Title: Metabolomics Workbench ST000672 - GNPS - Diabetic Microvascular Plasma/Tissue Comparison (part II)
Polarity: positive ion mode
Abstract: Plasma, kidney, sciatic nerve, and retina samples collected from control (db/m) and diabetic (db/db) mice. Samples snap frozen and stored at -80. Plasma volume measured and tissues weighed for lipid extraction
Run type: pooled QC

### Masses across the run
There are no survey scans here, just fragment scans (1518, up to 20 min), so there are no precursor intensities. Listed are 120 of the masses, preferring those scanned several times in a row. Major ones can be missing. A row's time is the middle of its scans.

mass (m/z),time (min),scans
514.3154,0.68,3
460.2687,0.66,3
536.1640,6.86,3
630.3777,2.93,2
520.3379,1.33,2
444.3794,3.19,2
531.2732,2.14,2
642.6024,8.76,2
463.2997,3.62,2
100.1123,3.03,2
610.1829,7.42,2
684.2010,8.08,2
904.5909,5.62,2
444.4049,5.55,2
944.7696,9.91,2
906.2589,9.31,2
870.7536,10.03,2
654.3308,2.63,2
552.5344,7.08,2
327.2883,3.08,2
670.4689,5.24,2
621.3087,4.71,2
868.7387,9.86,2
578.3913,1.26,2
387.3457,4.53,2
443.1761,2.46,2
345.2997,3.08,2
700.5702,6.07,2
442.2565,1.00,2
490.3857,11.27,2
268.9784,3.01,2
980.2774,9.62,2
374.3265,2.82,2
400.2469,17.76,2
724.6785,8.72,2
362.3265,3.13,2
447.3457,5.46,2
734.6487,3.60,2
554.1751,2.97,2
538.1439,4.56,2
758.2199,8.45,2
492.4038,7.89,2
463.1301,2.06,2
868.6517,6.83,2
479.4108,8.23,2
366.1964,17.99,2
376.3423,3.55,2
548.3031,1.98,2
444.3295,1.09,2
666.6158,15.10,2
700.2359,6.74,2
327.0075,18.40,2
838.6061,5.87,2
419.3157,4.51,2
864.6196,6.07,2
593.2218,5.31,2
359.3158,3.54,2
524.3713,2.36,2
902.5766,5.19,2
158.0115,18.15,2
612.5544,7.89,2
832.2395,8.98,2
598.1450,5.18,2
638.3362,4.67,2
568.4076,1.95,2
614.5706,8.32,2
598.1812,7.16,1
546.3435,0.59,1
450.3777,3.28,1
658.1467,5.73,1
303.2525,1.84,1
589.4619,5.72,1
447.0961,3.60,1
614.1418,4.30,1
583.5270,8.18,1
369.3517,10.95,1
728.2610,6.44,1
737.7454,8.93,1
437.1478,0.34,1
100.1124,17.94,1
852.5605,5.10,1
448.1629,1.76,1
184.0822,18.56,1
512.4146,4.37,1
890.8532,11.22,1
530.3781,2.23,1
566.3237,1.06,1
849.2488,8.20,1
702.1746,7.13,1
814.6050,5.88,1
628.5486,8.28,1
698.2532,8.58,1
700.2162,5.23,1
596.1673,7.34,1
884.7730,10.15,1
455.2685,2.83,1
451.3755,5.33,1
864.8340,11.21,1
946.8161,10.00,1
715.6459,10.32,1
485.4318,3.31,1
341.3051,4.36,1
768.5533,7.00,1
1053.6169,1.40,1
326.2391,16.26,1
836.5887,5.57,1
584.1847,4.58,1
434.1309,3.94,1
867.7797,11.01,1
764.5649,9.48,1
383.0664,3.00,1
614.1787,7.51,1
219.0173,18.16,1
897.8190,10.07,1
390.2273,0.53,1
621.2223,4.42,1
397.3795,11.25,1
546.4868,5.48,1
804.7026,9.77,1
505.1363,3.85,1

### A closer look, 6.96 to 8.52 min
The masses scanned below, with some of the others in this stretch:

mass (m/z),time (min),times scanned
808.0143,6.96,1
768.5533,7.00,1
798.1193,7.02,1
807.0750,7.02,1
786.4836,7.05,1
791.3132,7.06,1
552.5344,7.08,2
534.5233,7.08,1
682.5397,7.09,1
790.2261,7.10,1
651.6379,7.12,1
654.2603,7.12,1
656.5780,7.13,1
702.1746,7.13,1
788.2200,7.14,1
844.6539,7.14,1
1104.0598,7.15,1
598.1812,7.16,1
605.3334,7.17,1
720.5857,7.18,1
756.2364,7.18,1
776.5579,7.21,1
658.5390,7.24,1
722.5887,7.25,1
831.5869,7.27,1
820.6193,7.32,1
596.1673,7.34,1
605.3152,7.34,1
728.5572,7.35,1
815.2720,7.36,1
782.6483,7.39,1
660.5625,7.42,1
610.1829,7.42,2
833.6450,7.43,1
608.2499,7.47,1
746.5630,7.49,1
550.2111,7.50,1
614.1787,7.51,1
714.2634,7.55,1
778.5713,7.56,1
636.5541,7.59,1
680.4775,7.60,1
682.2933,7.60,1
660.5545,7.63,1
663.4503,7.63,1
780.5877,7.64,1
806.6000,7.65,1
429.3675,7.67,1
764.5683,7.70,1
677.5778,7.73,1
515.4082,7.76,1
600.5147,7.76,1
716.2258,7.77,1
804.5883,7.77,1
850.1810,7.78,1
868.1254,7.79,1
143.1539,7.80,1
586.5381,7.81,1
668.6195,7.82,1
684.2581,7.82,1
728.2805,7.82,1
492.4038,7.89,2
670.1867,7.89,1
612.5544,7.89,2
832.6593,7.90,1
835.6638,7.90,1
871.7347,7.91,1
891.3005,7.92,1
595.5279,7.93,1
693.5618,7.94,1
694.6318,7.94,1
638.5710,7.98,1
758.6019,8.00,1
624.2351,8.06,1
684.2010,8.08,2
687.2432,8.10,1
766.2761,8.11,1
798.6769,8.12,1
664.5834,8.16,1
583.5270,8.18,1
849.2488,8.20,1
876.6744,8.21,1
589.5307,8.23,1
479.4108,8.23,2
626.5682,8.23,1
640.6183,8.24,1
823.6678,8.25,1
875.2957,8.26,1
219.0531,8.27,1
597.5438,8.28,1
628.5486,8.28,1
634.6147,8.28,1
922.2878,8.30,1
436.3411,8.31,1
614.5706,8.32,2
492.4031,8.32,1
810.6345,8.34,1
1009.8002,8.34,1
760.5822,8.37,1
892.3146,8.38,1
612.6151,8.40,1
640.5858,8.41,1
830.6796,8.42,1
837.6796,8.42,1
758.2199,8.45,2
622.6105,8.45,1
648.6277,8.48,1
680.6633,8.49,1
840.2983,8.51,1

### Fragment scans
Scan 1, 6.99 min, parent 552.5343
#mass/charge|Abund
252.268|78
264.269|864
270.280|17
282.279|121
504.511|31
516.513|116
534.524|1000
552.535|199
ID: ceramide; Cer 18:1;O2/17:0; C35H69NO3; [M+H]+.
Annotated peaks: 252.268 = C17H34N+; 264.269 = C18H34N+; 282.279 = C18H36NO+; 516.513 = C35H66NO+ (loss of 2 H2O); 534.524 = C35H68NO2+ (loss of H2O); 552.535 = C35H70NO3+ (precursor)

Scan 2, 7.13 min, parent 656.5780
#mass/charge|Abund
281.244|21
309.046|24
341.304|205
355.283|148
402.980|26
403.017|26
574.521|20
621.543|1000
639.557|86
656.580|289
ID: Tentative composition C39H78NO6+.
Annotated peaks: 341.304 = C21H41O3+; 355.283 = C21H39O4+; 621.543 = C39H73O5+ (loss of H2O + NH3); 639.557 = C39H75O6+ (loss of NH3); 656.580 = C39H78NO6+ (precursor)

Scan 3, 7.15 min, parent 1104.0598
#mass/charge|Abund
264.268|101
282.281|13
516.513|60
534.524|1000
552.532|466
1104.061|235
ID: Comes out with scan 1, and the two masses fit one molecule, C35H69NO3, as [M+H]+ there and [2M+H]+ here. The ion is then C70H139N2O6+.

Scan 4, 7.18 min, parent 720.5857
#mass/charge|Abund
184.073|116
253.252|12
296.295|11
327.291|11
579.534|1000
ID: Tentative formulas, best first: C40H83NO7P+, score 0.39.

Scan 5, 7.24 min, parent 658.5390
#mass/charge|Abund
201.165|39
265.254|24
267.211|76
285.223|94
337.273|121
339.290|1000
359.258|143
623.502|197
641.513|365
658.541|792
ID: Fragments are those of a diacylglycerol. Mass fits DG 18:1_20:5, C41H68O5, as [M+NH4]+.
Annotated peaks: 267.211 = C20H27+; 285.223 = C20H29O+; 337.273 = C21H37O3+; 339.290 = C21H39O3+; 359.258 = C23H35O3+; 623.502 = C41H67O4+ (loss of H2O + NH3); 641.513 = C41H69O5+ (loss of NH3); 658.541 = C41H72NO5+ (precursor)

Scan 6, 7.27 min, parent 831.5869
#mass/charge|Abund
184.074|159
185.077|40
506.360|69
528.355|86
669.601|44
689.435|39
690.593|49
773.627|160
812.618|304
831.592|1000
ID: Tentative composition C44H84N2O10P+. Another ion of the same compound would help confirm this.

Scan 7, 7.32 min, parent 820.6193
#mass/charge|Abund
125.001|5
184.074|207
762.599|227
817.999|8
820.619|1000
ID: C48H87NO7P+; most likely C48H86NO7P as [M+H]+. No structure assigned. Confidence 0.83. Class: Glycerophospholipids.
Annotated peaks: 184.074 = C5H15NO4P+; 762.599 = C46H83O6P+•; 820.619 = C48H87NO7P+ (precursor)

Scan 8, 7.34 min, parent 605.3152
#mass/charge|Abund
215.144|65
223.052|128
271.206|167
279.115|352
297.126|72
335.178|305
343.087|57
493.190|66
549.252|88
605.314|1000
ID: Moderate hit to Bis (2,4-di-tert-butylphenyl) pentaerythritol diphosphite, CC(C)(C)c1ccc(OP2OCC3(CO2)COP(Oc2ccc(C(C)(C)C)cc2C(C)(C)C)OC3)c(C(C)(C)C)c1; C33H50O6P2 as [M+H]+. The formula is firmer than the structure.
Annotated peaks: 215.144 = C15H19O+; 223.052 = C11H12O3P+; 271.206 = C19H27O+; 279.115 = C15H20O3P+; 605.314 = C33H51O6P2+ (precursor)

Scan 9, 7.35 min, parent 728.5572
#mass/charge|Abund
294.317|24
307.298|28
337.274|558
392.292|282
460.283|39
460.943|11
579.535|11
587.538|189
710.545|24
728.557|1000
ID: A weak lead: PE O-36:3, C41H78NO7P, [M+H]+. Confidence 0.52.
Annotated peaks: 294.317 = C20H40N+; 307.298 = C21H39O+; 337.274 = C21H37O3+; 392.292 = C20H43NO4P+; 460.283 = C23H43NO6P+; 587.538 = C39H71O3+ (loss of C2H8NO4P); 710.545 = C41H77NO6P+ (loss of H2O); 728.557 = C41H79NO7P+ (precursor)

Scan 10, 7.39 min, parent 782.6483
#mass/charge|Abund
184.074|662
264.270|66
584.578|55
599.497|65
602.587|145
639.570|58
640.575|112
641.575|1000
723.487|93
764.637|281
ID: Losses from the precursor: H2O to 764.637, C6H12O6 to 602.587.

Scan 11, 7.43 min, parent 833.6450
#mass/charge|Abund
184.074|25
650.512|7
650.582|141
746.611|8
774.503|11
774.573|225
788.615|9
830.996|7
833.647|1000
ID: Composition C47H91N2NaO6P+; not identified further.

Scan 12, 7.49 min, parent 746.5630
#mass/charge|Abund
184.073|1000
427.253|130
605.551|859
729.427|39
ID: Tentative composition C41H81NO8P+. Confidence 0.82.
Annotated peaks: 184.073 = C5H15NO4P+; 605.551 = C39H73O4+ (loss of C2H8NO4P)

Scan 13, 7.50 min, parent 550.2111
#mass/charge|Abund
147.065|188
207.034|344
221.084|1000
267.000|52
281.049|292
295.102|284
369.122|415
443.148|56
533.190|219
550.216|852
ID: Likely siloxane background ion. Confidence 0.95.

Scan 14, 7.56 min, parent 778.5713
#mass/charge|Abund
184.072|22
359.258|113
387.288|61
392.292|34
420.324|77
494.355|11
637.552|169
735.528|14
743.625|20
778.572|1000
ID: Composition C45H81NO7P+; not identified further. Confidence 0.92. Class: Glycerophospholipids.
Annotated peaks: 359.258 = C23H35O3+; 387.288 = C25H39O3+; 392.292 = C20H43NO4P+; 778.572 = C45H81NO7P+ (precursor)

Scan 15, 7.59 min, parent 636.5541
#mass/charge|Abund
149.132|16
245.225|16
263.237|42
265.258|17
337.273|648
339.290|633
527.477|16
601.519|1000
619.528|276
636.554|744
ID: Level 3: DG 18:1_18:2 | C39H70O5 | [M+NH4]+.
Annotated peaks: 263.237 = C18H31O+; 337.273 = C21H37O3+; 339.290 = C21H39O3+; 601.519 = C39H69O4+ (loss of H2O + NH3); 619.528 = C39H71O5+ (loss of NH3); 636.554 = C39H74NO5+ (precursor)

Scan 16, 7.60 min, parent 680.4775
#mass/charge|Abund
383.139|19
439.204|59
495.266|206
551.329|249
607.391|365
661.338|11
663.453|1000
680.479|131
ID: Likely Tris(2,4-di-tert-butylphenyl)phosphate, CC(C)(C)c1ccc(OP(=O)(Oc2ccc(C(C)(C)C)cc2C(C)(C)C)Oc2ccc(C(C)(C)C)cc2C(C)(C)C)c(C(C)(C)C)c1 or a close isomer (C42H63O4P, [M+NH4]+). Confidence 0.78. Class: Organic phosphoric acids and derivatives.
Annotated peaks: 439.204 = C26H32O4P+; 495.266 = C30H40O4P+ (loss of C12H27N); 551.329 = C34H48O4P+ (loss of C8H19N); 607.391 = C38H56O4P+ (loss of C4H11N); 663.453 = C42H64O4P+ (loss of NH3); 680.479 = C42H67NO4P+ (precursor)
Chance of each structure for C42H63O4P [M+NH4]+: Tris(2,4-di-tert-butylphenyl)phosphate, CC(C)(C)c1ccc(OP(=O)(Oc2ccc(C(C)(C)C)cc2C(C)(C)C)Oc2ccc(C(C)(C)C)cc2C(C)(C)C)c(C(C)(C)C)c1, p=0.36; tris(3,5-ditert-butylphenyl) phosphate, CC(C)(C)c1cc(OP(=O)(Oc2cc(C(C)(C)C)cc(C(C)(C)C)c2)Oc2cc(C(C)(C)C)cc(C(C)(C)C)c2)cc(C(C)(C)C)c1, p=0.04; not listed, p=0.60

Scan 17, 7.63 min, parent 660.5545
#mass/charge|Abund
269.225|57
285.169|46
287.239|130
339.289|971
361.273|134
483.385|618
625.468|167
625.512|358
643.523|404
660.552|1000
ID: Tentative composition C41H74NO5+.

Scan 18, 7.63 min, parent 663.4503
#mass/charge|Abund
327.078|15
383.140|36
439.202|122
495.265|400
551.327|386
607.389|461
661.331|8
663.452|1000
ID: Comes out with scan 16, and together they fit one molecule, C42H63O4P, as [M+NH4]+ there and [M+H]+ here. Tris(2,4-di-tert-butylphenyl)phosphate, C42H63O4P, [M+H]+, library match (level 2). SMILES CC(C)(C)c1ccc(OP(=O)(Oc2ccc(C(C)(C)C)cc2C(C)(C)C)Oc2ccc(C(C)(C)C)cc2C(C)(C)C)c(C(C)(C)C)c1. Compound class: Organic acids and derivatives / Organic phosphoric acids and derivatives.
Annotated peaks: 383.140 = C22H24O4P+; 439.202 = C26H32O4P+; 495.265 = C30H40O4P+ (loss of C12H24); 551.327 = C34H48O4P+ (loss of C8H16); 607.389 = C38H56O4P+ (loss of C4H8); 663.452 = C42H64O4P+ (precursor)

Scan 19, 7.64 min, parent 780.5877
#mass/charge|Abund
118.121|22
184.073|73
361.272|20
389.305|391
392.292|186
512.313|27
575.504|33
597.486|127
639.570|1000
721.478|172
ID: Composition C45H83NO7P+; not identified further. Confidence 1.00. Class: Glycerophospholipids.
Annotated peaks: 184.073 = C5H15NO4P+; 389.305 = C25H41O3+; 392.292 = C20H43NO4P+; 639.570 = C43H75O3+ (loss of C2H8NO4P)

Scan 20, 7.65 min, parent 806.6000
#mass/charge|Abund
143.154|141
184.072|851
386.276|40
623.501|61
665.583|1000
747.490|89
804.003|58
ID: Tentative composition C47H85NO7P+. This scan alone may not settle the call.

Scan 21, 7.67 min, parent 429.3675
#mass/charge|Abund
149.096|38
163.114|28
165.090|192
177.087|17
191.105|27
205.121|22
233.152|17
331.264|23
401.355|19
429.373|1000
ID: Tentative formulas, best first: C24H49N2O4+, score 0.73. If right, neutral C24H48N2O4, [M+H]+. If C24H49N2O4+: assigned product ions: 233.152 C10H21N2O4+, 205.121 C13H17O2+, 177.087 C6H13N2O4+, 165.090 C10H13O2+, 149.096 C10H13O+.

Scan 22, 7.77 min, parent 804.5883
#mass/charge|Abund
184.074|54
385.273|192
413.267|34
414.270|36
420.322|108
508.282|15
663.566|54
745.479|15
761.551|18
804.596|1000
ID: Composition C47H83NO7P+; not identified further. Confidence 0.95. Class: Glycerophospholipids.
Annotated peaks: 184.074 = C5H15NO4P+; 420.322 = C22H47NO4P+; 508.282 = C27H43NO6P+; 761.551 = C45H78O7P+ (loss of C2H5N); 804.596 = C47H83NO7P+ (precursor)

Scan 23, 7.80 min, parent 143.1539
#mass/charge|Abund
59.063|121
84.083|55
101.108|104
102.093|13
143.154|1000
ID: C8H19N2+; most likely C8H18N2 as [M+H]+. No structure assigned.

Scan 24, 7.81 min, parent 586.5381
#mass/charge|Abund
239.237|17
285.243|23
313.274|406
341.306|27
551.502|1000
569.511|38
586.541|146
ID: Level 3: DG 16:0_16:0 | C35H68O5 | [M+NH4]+.
Annotated peaks: 313.274 = C19H37O3+; 551.502 = C35H67O4+ (loss of H2O + NH3); 586.541 = C35H72NO5+ (precursor)

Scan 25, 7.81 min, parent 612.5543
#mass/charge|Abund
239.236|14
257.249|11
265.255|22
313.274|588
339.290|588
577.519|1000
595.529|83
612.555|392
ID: Lipid: DG 16:0_18:1 (C37H70O5, [M+NH4]+).
Annotated peaks: 313.274 = C19H37O3+; 339.290 = C21H39O3+; 577.519 = C37H69O4+ (loss of H2O + NH3); 595.529 = C37H71O5+ (loss of NH3); 612.555 = C37H74NO5+ (precursor)

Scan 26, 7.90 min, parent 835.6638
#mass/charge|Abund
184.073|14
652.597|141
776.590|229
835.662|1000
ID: [M+Na]+ of SM 42:2;O2, C47H93N2O6P. Confidence 0.95.
Annotated peaks: 776.590 = C44H84NNaO6P+ (loss of C3H9N); 835.662 = C47H93N2NaO6P+ (precursor)

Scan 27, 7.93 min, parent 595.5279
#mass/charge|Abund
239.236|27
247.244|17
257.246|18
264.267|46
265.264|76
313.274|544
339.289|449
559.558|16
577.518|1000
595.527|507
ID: Appears at about the same time as scan 25, and together they fit one molecule, C37H70O5, as [M+NH4]+ there and [M+H]+ here. That would make the ion C37H71O5+.
Annotated peaks: 313.274 = C19H37O3+; 339.289 = C21H39O3+; 577.518 = C37H69O4+ (loss of H2O); 595.527 = C37H71O5+ (precursor)

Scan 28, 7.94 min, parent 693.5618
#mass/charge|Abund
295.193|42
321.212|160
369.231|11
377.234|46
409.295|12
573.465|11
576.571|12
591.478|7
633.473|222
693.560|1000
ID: Tentative composition C40H78NaO7+. Another ion of the same compound would help confirm this.

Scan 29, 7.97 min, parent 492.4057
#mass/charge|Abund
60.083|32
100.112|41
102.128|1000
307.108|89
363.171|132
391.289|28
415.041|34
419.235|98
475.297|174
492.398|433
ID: Small ions: 102.128 C6H16N+. Tentative formulas, best first: C30H54NO4+, score 0.14.

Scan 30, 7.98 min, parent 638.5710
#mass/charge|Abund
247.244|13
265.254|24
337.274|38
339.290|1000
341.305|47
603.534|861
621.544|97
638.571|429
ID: Lipid: DG 18:1_18:1 (C39H72O5, [M+NH4]+).
Annotated peaks: 339.290 = C21H39O3+; 341.305 = C21H41O3+; 603.534 = C39H71O4+ (loss of H2O + NH3); 621.544 = C39H73O5+ (loss of NH3); 638.571 = C39H76NO5+ (precursor)

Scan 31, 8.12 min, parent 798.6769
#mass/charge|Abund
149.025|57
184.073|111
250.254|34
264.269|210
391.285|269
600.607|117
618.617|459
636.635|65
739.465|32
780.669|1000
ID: C47H92NO8+; most likely C47H91NO8 as [M+H]+. No structure assigned. Confidence 0.98. Class: Sphingolipids.
Annotated peaks: 264.269 = C18H34N+; 391.285 = C24H39O4+; 600.607 = C41H78NO+ (loss of C6H14O7); 618.617 = C41H80NO2+ (loss of C6H12O6); 780.669 = C47H90NO7+ (loss of H2O)

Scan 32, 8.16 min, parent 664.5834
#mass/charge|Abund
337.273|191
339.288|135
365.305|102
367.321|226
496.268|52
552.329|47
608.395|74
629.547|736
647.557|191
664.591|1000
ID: DG 38:3, C41H74O5, [M+NH4]+; diacylglycerol by its class-specific fragments.
Annotated peaks: 337.273 = C21H37O3+; 339.288 = C21H39O3+; 365.305 = C23H41O3+; 367.321 = C23H43O3+; 629.547 = C41H73O4+ (loss of H2O + NH3); 664.591 = C41H78NO5+ (precursor)

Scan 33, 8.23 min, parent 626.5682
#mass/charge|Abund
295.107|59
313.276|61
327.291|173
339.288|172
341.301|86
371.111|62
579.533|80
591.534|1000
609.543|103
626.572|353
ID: C38H76NO5+; most likely C38H72O5 as [M+NH4]+. No structure assigned. Confidence 0.96. Class: Glycerolipids.
Annotated peaks: 313.276 = C19H37O3+; 327.291 = C20H39O3+; 339.288 = C21H39O3+; 579.533 = C37H71O4+ (loss of CH5NO); 591.534 = C38H71O4+ (loss of H2O + NH3); 609.543 = C38H73O5+ (loss of NH3); 626.572 = C38H76NO5+ (precursor)

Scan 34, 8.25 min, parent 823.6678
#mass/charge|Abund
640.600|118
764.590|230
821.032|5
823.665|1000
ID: C46H93N2NaO6P+; most likely C46H93N2O6P as [M+Na]+. No structure assigned. Confidence 0.99. Class: Sphingolipids.
Annotated peaks: 764.590 = C43H84NNaO6P+ (loss of C3H9N); 823.665 = C46H93N2NaO6P+ (precursor)

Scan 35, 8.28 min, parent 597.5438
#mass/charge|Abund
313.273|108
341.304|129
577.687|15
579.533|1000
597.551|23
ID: C37H73O5+; most likely C37H72O5 as [M+H]+. No structure assigned. Confidence 1.00. Class: Glycerolipids.
Annotated peaks: 313.273 = C19H37O3+; 341.304 = C21H41O3+; 579.533 = C37H71O4+ (loss of H2O); 597.551 = C37H73O5+ (precursor)

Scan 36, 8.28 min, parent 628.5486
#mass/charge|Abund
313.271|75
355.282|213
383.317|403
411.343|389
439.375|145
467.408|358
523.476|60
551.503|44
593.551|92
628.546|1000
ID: [M+NH4]+ of TG 34:0, C37H70O6 (rule-based lipid annotation).
Annotated peaks: 383.317 = C23H43O4+; 467.408 = C29H55O4+ (loss of C8H19NO2); 551.503 = C35H67O4+ (loss of C2H7NO2); 628.546 = C37H74NO6+ (precursor)

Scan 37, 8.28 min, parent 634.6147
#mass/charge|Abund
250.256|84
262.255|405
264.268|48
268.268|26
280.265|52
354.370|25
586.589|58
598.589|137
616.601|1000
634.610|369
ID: C41H80NO3+; most likely C41H79NO3 as [M+H]+. No structure assigned. Confidence 0.99.
Annotated peaks: 262.255 = C18H32N+; 264.268 = C18H34N+; 280.265 = C18H34NO+; 598.589 = C41H76NO+ (loss of 2 H2O); 616.601 = C41H78NO2+ (loss of H2O); 634.610 = C41H80NO3+ (precursor)

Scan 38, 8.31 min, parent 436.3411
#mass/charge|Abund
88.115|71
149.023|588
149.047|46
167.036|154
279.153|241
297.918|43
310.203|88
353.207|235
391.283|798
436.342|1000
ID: C26H46NO4+; most likely C26H42O4 as [M+NH4]+. No structure assigned. Confidence 0.92. Class: Benzene and substituted derivatives.
Annotated peaks: 149.023 = C8H5O3+; 310.203 = C17H28NO4+ (loss of C9H18); 391.283 = C24H39O4+ (loss of C2H7N); 436.342 = C26H46NO4+ (precursor)

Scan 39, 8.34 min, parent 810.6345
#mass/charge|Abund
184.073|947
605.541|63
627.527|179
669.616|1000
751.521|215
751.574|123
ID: Formula only (level 4): ion C47H89NO7P+; adduct uncertain.
Annotated peaks: 184.073 = C5H15NO4P+; 627.527 = C40H69NO4+•; 669.616 = C45H81O3+ (loss of C2H8NO4P)

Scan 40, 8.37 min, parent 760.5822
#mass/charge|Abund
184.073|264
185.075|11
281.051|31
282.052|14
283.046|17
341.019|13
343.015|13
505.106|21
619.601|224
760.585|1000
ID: Level 3: PC 34:1 | C42H82NO8P | [M+H]+.
Annotated peaks: 184.073 = C5H15NO4P+; 619.601 = C41H79O3+ (loss of CH4NO5P); 760.585 = C42H83NO8P+ (precursor)

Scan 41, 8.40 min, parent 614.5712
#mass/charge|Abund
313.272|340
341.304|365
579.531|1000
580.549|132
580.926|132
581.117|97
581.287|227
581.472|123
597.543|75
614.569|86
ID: Appears at about the same time as scan 35, and together they fit one molecule, C37H72O5, as [M+H]+ there and [M+NH4]+ here. [M+NH4]+ of DG 16:0_18:0, C37H72O5 (rule-based lipid annotation).
Annotated peaks: 313.272 = C19H37O3+; 341.304 = C21H41O3+; 597.543 = C37H73O5+ (loss of NH3); 614.569 = C37H76NO5+ (precursor)

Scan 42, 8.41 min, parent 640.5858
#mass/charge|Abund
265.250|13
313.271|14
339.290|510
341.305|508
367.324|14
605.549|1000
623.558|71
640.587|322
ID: [M+NH4]+ of DG 18:0_18:1, C39H74O5 (rule-based lipid annotation).
Annotated peaks: 339.290 = C21H39O3+; 341.305 = C21H41O3+; 605.549 = C39H73O4+ (loss of H2O + NH3); 623.558 = C39H75O5+ (loss of NH3); 640.587 = C39H78NO5+ (precursor)

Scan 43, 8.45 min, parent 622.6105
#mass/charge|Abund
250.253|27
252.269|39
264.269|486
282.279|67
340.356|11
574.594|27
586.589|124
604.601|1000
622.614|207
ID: ceramide; Cer 18:1;O2/22:0; C40H79NO3; [M+H]+.
Annotated peaks: 264.269 = C18H34N+; 282.279 = C18H36NO+; 604.601 = C40H78NO2+ (loss of H2O); 622.614 = C40H80NO3+ (precursor)

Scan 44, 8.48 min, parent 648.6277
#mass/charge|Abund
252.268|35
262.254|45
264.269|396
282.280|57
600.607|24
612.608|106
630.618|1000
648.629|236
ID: Fragments are those of a ceramide. Mass fits Cer 18:1;O2/24:1, C42H81NO3, as [M+H]+.
Annotated peaks: 262.254 = C18H32N+; 264.269 = C18H34N+; 282.280 = C18H36NO+; 612.608 = C42H78NO+ (loss of 2 H2O); 630.618 = C42H80NO2+ (loss of H2O); 648.629 = C42H82NO3+ (precursor)

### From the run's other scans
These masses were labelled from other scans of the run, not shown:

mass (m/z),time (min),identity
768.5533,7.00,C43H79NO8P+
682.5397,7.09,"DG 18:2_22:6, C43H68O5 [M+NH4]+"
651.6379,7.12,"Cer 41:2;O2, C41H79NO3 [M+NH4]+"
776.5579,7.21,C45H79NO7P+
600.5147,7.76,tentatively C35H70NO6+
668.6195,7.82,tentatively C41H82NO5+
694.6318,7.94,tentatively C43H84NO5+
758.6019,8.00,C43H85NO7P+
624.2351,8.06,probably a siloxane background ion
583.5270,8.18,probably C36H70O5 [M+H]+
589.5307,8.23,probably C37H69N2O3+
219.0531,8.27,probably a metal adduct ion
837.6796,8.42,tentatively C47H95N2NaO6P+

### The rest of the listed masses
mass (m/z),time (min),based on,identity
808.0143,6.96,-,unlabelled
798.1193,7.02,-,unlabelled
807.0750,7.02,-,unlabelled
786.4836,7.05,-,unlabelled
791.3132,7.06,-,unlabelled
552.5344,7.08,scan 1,"Cer 18:1;O2/17:0, C35H69NO3 [M+H]+"
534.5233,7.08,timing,probably [M+H-H2O]+ of the molecule that gives 552.5344 (Cer 18:1;O2/17:0)
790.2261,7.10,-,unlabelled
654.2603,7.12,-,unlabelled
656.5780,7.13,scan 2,tentatively C39H78NO6+
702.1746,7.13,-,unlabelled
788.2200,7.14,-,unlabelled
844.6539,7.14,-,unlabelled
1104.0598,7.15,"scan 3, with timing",probably [2M+H]+ of the molecule that gives 552.5344 (Cer 18:1;O2/17:0)
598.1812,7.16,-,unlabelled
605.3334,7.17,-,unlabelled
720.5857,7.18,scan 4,unlabelled
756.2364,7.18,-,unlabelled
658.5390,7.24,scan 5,"DG 18:1_20:5, C41H68O5 [M+NH4]+"
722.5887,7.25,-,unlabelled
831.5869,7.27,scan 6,tentatively C44H84N2O10P+
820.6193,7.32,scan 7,probably C48H86NO7P [M+H]+
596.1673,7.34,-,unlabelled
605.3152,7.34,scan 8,"tentatively Bis (2,4-di-tert-butylphenyl) pentaerythritol diphosphite or an isomer, C33H50O6P2 [M+H]+, usually a lab contaminant"
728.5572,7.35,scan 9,"tentatively PE O-36:3, C41H78NO7P [M+H]+"
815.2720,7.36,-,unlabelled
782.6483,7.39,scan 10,unlabelled
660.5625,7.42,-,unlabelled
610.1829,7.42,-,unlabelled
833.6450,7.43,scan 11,probably C47H91N2NaO6P+
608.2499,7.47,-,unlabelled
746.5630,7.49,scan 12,tentatively C41H81NO8P+
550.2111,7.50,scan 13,probably a siloxane background ion
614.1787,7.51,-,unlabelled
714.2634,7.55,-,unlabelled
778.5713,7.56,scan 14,C45H81NO7P+
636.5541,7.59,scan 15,"DG 18:1_18:2, C39H70O5 [M+NH4]+"
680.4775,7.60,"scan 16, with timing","probably [M+NH4]+ of the molecule that gives 663.4503 (putatively Tris(2,4-di-tert-butylphenyl)phosphate), usually a lab contaminant"
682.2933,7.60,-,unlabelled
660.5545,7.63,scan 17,tentatively C41H74NO5+
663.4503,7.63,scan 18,"putatively Tris(2,4-di-tert-butylphenyl)phosphate, C42H63O4P [M+H]+, usually a lab contaminant"
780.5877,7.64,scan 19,C45H83NO7P+
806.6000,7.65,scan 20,tentatively C47H85NO7P+
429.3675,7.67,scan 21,unlabelled
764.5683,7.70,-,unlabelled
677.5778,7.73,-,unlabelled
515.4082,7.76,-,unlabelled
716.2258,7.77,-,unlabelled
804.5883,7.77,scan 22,C47H83NO7P+
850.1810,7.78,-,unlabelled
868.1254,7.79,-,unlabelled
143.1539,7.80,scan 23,probably C8H18N2 [M+H]+
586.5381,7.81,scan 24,"DG 16:0_16:0, C35H68O5 [M+NH4]+"
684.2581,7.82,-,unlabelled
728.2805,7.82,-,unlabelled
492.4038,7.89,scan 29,unlabelled
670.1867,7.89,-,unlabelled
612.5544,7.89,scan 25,"DG 16:0_18:1, C37H70O5 [M+NH4]+"
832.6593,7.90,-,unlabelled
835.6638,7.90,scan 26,"SM 42:2;O2, C47H93N2O6P [M+Na]+"
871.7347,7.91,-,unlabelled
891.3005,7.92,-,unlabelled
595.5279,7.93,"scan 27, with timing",probably [M+H]+ of the molecule that gives 612.5544 (DG 16:0_18:1)
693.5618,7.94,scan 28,tentatively C40H78NaO7+
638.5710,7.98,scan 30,"DG 18:1_18:1, C39H72O5 [M+NH4]+"
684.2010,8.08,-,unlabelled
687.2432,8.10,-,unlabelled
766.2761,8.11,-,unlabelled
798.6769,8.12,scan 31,probably C47H91NO8 [M+H]+
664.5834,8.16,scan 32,"DG 38:3, C41H74O5 [M+NH4]+"
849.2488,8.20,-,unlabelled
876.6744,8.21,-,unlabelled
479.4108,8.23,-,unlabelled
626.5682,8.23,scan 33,probably C38H72O5 [M+NH4]+
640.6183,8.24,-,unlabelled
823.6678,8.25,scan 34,probably C46H93N2O6P [M+Na]+
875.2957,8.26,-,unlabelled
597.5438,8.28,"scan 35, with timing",probably [M+H]+ of the molecule that gives 614.5706 (DG 16:0_18:0)
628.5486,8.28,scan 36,"TG 34:0, C37H70O6 [M+NH4]+"
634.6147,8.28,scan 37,probably C41H79NO3 [M+H]+
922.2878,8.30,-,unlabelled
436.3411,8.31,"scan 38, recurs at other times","probably C26H42O4 [M+NH4]+ (perhaps background, or a peak's tail)"
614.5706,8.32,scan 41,"DG 16:0_18:0, C37H72O5 [M+NH4]+"
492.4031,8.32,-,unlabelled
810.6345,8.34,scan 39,C47H89NO7P+
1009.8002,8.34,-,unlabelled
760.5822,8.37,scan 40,"PC 34:1, C42H82NO8P [M+H]+"
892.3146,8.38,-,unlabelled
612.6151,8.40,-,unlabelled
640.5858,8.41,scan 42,"DG 18:0_18:1, C39H74O5 [M+NH4]+"
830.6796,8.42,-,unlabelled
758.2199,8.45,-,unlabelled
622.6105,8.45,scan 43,"Cer 18:1;O2/22:0, C40H79NO3 [M+H]+"
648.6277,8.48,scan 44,"Cer 18:1;O2/24:1, C42H81NO3 [M+H]+"
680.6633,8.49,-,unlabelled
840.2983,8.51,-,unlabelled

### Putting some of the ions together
- At 7.08 min, 3 masses probably come from one molecule, Cer 18:1;O2/17:0 (C35H69NO3): 552.5344 [M+H]+, 534.5233 [M+H-H2O]+ and 1104.0598 [2M+H]+.
- At 7.63 min, 2 masses probably come from one molecule, putatively Tris(2,4-di-tert-butylphenyl)phosphate (C42H63O4P), usually a lab contaminant: 663.4503 [M+H]+ and 680.4775 [M+NH4]+.
- At 7.89 min, 2 masses probably come from one molecule, DG 16:0_18:1 (C37H70O5): 612.5544 [M+NH4]+ and 595.5279 [M+H]+.
- At 8.32 min, 2 masses probably come from one molecule, DG 16:0_18:0 (C37H72O5): 614.5706 [M+NH4]+ and 597.5438 [M+H]+.